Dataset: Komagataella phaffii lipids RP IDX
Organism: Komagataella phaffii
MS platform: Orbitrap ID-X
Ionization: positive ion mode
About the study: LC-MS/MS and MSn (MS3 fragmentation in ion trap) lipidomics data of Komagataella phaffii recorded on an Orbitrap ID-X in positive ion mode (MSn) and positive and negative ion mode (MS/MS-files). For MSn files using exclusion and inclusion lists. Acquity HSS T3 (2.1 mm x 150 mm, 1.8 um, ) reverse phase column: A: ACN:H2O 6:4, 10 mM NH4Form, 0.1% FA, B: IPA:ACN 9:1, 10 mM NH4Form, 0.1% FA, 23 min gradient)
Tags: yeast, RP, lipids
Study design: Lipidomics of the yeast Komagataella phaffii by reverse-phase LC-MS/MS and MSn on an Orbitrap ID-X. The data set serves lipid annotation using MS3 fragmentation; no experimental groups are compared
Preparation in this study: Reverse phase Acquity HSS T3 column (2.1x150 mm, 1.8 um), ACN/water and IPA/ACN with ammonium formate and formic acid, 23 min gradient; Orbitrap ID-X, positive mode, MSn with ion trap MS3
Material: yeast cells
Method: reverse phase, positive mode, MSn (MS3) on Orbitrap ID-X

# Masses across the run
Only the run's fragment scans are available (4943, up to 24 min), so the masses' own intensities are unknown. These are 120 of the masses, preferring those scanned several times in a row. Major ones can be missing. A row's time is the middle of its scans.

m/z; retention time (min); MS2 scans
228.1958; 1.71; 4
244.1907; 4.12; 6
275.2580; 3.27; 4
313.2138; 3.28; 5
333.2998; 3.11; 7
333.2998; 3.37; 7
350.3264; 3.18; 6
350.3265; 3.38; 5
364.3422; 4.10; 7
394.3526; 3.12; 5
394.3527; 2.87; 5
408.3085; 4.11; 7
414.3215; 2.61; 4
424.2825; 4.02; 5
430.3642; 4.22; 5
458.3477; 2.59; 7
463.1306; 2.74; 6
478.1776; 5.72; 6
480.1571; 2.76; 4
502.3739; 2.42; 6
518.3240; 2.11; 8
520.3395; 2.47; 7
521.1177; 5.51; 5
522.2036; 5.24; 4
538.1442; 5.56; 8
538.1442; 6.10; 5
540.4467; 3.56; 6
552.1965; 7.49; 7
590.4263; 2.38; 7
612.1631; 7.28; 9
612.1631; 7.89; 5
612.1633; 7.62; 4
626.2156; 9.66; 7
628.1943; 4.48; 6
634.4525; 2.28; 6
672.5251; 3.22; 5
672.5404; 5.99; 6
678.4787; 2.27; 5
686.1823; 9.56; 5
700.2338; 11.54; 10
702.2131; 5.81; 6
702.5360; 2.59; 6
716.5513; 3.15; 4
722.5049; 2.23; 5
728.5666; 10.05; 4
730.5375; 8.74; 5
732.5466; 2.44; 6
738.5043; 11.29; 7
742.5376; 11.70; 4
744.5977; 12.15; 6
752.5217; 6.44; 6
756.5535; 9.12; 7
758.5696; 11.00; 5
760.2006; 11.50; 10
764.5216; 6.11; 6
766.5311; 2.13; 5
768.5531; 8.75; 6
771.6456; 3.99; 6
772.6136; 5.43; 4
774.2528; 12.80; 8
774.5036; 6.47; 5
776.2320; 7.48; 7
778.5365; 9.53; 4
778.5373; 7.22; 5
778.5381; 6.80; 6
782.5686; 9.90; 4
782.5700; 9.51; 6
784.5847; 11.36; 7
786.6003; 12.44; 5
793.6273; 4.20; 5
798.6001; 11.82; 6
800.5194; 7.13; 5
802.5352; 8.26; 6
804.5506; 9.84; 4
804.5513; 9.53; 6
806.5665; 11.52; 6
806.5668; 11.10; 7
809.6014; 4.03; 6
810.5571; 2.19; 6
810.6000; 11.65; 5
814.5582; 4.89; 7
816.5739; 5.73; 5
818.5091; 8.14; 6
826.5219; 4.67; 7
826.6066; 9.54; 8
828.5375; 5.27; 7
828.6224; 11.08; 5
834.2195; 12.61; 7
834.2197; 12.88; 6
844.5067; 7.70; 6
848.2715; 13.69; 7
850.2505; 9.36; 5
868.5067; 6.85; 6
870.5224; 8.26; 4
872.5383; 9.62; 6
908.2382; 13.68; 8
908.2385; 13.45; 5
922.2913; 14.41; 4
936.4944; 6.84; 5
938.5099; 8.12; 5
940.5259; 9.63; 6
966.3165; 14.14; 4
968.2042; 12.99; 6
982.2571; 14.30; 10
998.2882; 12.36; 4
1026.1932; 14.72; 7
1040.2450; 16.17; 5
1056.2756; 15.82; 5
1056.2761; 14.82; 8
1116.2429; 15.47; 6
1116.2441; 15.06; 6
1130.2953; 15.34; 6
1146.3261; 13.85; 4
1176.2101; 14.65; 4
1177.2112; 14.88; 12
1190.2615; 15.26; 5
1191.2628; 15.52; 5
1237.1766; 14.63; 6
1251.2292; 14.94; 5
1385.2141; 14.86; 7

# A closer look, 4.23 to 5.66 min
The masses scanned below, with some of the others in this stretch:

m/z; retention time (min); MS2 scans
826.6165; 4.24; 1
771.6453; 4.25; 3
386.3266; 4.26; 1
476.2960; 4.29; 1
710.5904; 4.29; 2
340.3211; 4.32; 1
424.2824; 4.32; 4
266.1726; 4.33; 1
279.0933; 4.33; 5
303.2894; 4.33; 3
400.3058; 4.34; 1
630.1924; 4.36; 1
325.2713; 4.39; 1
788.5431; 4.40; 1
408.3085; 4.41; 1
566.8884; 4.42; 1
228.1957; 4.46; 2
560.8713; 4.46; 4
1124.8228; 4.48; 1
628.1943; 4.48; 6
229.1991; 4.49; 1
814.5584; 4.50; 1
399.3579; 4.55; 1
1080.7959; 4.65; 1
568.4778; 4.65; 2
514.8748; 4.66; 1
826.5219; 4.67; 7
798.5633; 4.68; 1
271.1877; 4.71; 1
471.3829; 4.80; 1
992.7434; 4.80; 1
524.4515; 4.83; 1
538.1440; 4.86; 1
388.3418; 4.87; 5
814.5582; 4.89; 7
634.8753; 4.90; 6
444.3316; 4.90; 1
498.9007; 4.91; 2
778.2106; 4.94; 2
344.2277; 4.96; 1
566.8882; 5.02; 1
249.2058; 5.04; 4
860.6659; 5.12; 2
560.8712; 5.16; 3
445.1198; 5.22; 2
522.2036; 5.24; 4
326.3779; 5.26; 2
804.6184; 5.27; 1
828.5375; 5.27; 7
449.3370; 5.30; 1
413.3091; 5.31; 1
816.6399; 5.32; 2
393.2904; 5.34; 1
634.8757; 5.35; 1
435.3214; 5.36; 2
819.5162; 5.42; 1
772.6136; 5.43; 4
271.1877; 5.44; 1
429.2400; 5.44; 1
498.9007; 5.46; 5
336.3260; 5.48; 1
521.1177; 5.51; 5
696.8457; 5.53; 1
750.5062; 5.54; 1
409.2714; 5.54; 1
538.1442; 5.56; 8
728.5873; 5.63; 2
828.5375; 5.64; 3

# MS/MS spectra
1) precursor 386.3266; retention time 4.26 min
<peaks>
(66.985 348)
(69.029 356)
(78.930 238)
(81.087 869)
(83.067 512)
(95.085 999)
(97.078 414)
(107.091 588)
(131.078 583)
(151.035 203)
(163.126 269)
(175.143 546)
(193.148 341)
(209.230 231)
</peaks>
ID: Best ion formula, uncertain: C22H44NO4+. Some main peaks are unassigned, so the spectrum may be mixed.

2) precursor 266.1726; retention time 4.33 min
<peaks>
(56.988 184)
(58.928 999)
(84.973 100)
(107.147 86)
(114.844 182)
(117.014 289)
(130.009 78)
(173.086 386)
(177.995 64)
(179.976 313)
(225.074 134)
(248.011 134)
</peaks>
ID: Ion formula C13H25NNaO3+; adduct and structure open. Another ion of the same compound would help confirm this.

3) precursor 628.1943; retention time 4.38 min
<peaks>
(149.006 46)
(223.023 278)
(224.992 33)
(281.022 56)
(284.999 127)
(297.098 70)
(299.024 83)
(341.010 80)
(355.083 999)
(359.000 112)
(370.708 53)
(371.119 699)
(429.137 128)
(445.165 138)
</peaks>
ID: Reads as siloxane background ion. A better scan would help confirm this. (p = 0.93)

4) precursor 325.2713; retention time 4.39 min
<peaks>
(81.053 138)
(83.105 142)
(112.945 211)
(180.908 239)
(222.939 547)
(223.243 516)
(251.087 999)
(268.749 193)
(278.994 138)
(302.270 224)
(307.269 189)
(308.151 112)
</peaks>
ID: Ion formula C18H38NaO3+; adduct and structure open. Another ion of the same compound would help confirm this.

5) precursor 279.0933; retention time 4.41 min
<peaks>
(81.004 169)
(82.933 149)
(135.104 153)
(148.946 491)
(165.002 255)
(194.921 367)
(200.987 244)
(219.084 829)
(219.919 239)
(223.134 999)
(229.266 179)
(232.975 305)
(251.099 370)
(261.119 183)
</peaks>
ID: Losses from the precursor: CO to 251.099.

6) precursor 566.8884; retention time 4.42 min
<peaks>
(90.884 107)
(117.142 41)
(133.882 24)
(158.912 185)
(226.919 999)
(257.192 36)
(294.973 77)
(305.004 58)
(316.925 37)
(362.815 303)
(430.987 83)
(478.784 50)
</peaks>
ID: Reads as salt cluster ion. (p = 0.65)

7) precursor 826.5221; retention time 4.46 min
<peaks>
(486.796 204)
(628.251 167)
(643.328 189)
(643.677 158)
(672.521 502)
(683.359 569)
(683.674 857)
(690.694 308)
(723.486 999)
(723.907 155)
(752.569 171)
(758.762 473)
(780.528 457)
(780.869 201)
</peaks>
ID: Best ion formula, uncertain: C44H77NO11P+. A better scan would help confirm this. Some main peaks are unassigned, so the spectrum may be mixed.

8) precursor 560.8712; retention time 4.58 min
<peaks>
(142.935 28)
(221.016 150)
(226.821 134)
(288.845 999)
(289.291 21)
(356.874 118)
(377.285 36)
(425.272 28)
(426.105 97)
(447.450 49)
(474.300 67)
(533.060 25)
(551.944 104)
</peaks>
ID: Reads as inorganic or metal-containing ion. A better scan would help confirm this. (p = 0.78)

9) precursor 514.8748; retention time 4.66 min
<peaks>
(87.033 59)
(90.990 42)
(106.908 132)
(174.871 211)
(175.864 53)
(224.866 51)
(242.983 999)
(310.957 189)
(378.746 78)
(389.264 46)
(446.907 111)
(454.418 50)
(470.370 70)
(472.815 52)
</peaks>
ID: Reads as inorganic or metal-containing ion. (p = 0.65)

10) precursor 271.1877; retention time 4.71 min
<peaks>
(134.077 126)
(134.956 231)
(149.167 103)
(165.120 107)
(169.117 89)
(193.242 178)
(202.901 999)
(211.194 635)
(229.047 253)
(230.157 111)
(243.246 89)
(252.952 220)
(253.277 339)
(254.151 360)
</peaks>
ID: Ion formula C13H28NaO4+; adduct and structure open. Another ion of the same compound would help confirm this. Some main peaks are unassigned, so the spectrum may be mixed.

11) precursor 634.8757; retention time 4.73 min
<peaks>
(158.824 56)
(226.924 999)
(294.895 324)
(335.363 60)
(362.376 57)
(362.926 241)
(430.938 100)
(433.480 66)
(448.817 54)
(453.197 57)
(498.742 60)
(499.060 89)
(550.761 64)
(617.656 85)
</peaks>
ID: Reads as salt cluster ion. (p = 0.65)

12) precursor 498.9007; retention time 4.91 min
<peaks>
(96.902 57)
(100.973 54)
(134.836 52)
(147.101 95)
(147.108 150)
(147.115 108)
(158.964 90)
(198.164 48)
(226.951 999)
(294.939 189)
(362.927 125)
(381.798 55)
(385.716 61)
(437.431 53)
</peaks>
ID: Reads as salt cluster ion. (p = 0.65)

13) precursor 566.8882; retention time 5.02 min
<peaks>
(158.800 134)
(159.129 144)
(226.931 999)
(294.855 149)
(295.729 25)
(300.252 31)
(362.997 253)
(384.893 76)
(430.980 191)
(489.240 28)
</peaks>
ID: Reads as salt cluster ion. (p = 0.65)

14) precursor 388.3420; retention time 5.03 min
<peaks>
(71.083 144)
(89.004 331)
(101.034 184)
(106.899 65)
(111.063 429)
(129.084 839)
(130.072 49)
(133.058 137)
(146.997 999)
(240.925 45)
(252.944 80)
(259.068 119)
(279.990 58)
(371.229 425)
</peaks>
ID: Best ion formula, uncertain: C22H46NO4+. A better scan would help confirm this. Some main peaks are unassigned, so the spectrum may be mixed.

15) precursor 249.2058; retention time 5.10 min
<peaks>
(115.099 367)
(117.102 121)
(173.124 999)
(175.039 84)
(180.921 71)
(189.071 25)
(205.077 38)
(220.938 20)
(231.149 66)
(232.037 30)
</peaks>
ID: Ion formula C13H29O4+; adduct and structure open. A better scan would help confirm this. Some main peaks are unassigned, so the spectrum may be mixed.

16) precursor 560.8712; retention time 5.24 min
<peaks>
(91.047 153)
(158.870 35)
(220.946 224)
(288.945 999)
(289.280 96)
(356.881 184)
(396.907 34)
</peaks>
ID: Reads as inorganic or metal-containing ion. (p = 0.65)

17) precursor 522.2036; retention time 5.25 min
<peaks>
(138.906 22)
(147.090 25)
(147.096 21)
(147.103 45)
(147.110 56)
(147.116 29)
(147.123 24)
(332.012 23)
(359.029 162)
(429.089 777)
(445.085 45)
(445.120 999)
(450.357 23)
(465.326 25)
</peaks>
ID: Reads as siloxane background ion. (p = 0.95)

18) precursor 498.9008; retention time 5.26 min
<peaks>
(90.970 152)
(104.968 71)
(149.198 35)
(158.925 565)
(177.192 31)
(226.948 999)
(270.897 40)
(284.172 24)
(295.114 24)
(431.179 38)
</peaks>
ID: Reads as salt cluster ion. (p = 0.65)

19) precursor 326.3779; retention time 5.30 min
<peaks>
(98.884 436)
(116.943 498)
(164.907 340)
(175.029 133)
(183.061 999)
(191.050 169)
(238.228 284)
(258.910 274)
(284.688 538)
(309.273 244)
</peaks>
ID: Best ion formula, uncertain: C22H48N+.

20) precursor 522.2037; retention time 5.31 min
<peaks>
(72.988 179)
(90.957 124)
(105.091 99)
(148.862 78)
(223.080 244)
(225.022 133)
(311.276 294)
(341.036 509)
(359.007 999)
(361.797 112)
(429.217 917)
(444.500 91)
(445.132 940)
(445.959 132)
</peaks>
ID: Reads as siloxane background ion. A better scan would help confirm this. (p = 0.93)

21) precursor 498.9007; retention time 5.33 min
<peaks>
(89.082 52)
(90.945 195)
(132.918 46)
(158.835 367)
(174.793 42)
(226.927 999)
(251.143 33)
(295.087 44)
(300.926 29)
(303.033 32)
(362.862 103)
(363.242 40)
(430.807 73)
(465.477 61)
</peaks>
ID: Reads as salt cluster ion. (p = 0.65)

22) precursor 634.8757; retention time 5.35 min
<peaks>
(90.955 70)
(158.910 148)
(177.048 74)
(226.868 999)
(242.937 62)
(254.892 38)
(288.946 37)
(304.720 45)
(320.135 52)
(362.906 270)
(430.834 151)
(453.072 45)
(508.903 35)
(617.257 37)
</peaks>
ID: Reads as salt cluster ion. (p = 0.65)

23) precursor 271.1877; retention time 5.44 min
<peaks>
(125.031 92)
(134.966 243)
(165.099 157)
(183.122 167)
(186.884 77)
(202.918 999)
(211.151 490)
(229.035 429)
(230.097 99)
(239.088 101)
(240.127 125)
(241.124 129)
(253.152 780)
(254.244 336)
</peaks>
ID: Ion formula C13H28NaO4+; adduct and structure open. Another ion of the same compound would help confirm this. Some main peaks are unassigned, so the spectrum may be mixed.

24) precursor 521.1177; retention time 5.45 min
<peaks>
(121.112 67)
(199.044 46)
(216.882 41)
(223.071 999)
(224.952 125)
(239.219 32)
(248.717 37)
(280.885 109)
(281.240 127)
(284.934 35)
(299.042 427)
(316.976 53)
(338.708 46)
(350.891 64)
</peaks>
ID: Reads as siloxane background ion. A better scan would help confirm this. (p = 0.93)

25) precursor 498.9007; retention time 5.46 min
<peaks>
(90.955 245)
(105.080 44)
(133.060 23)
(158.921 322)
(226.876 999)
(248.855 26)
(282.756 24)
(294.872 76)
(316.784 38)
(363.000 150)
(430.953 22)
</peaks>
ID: Reads as salt cluster ion. (p = 0.65)

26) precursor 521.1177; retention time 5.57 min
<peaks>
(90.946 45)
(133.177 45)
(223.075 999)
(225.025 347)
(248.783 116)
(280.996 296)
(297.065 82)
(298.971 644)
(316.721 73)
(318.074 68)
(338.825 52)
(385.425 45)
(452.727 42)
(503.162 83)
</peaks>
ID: Reads as siloxane background ion. A better scan would help confirm this. (p = 0.93)

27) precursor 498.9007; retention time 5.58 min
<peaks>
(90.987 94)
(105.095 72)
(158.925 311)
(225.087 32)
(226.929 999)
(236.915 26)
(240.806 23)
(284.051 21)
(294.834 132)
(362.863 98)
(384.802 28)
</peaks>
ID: Reads as salt cluster ion. (p = 0.65)

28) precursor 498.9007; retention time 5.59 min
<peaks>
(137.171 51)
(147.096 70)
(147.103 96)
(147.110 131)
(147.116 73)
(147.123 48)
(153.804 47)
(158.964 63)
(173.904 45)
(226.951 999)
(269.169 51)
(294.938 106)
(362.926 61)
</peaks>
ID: Reads as salt cluster ion. (p = 0.80)

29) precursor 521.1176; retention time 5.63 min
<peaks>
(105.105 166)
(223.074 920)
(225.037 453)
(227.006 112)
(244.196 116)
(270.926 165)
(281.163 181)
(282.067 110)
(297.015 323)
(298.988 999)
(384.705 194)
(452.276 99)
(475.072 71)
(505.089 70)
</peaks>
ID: Reads as siloxane background ion. A better scan would help confirm this. (p = 0.93)

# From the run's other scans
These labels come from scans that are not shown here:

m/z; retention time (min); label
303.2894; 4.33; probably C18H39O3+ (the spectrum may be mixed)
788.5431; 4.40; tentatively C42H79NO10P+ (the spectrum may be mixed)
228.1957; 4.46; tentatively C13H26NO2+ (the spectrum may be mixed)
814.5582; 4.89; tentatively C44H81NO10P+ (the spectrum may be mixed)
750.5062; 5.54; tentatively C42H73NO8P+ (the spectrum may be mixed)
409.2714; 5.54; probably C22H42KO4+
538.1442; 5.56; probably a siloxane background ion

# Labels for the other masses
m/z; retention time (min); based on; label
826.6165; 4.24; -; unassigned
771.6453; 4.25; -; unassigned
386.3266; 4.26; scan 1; tentatively C22H44NO4+ (the spectrum may be mixed)
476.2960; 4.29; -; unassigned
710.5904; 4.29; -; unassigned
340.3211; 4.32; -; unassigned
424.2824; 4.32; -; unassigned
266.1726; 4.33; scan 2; probably C13H25NNaO3+
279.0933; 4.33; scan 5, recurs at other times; unassigned (perhaps background, or a peak's tail)
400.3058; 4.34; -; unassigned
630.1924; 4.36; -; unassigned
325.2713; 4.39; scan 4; probably C18H38NaO3+
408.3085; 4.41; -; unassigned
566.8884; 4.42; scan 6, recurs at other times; probably a salt cluster ion (perhaps background, or a peak's tail)
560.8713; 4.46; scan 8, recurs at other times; probably an inorganic or metal-containing ion (perhaps background, or a peak's tail)
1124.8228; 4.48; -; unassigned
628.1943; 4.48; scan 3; probably a siloxane background ion
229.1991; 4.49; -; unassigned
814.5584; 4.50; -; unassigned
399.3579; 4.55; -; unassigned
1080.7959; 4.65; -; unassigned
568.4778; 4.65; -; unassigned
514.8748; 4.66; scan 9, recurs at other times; probably an inorganic or metal-containing ion (perhaps background, or a peak's tail)
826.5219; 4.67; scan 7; tentatively C44H77NO11P+ (the spectrum may be mixed)
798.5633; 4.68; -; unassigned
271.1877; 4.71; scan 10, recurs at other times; probably C13H28NaO4+ (the spectrum may be mixed) (perhaps background, or a peak's tail)
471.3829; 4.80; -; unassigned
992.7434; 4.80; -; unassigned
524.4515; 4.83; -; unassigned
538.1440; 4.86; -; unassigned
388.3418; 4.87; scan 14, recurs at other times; tentatively C22H46NO4+ (the spectrum may be mixed) (perhaps background, or a peak's tail)
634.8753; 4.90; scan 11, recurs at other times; probably a salt cluster ion (perhaps background, or a peak's tail)
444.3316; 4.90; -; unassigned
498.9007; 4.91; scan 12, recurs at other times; probably a salt cluster ion (perhaps background, or a peak's tail)
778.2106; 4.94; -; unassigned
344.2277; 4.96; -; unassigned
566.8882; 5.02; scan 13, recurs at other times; probably a salt cluster ion (perhaps background, or a peak's tail)
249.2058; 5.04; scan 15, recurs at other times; probably C13H29O4+ (the spectrum may be mixed) (perhaps background, or a peak's tail)
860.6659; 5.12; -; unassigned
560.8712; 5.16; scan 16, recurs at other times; probably an inorganic or metal-containing ion (perhaps background, or a peak's tail)
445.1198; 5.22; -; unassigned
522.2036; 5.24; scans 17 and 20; probably a siloxane background ion
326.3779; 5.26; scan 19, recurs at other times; tentatively C22H48N+ (perhaps background, or a peak's tail)
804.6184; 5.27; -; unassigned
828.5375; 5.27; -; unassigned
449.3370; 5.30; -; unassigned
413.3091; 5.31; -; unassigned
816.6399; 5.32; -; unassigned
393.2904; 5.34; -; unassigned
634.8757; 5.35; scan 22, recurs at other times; probably a salt cluster ion (perhaps background, or a peak's tail)
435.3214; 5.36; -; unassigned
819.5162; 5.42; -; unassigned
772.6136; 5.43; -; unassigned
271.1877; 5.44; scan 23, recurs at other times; probably C13H28NaO4+ (the spectrum may be mixed) (perhaps background, or a peak's tail)
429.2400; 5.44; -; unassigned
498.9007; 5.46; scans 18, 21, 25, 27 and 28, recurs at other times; probably a salt cluster ion (perhaps background, or a peak's tail)
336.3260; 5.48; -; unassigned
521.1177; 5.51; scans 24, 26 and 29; probably a siloxane background ion
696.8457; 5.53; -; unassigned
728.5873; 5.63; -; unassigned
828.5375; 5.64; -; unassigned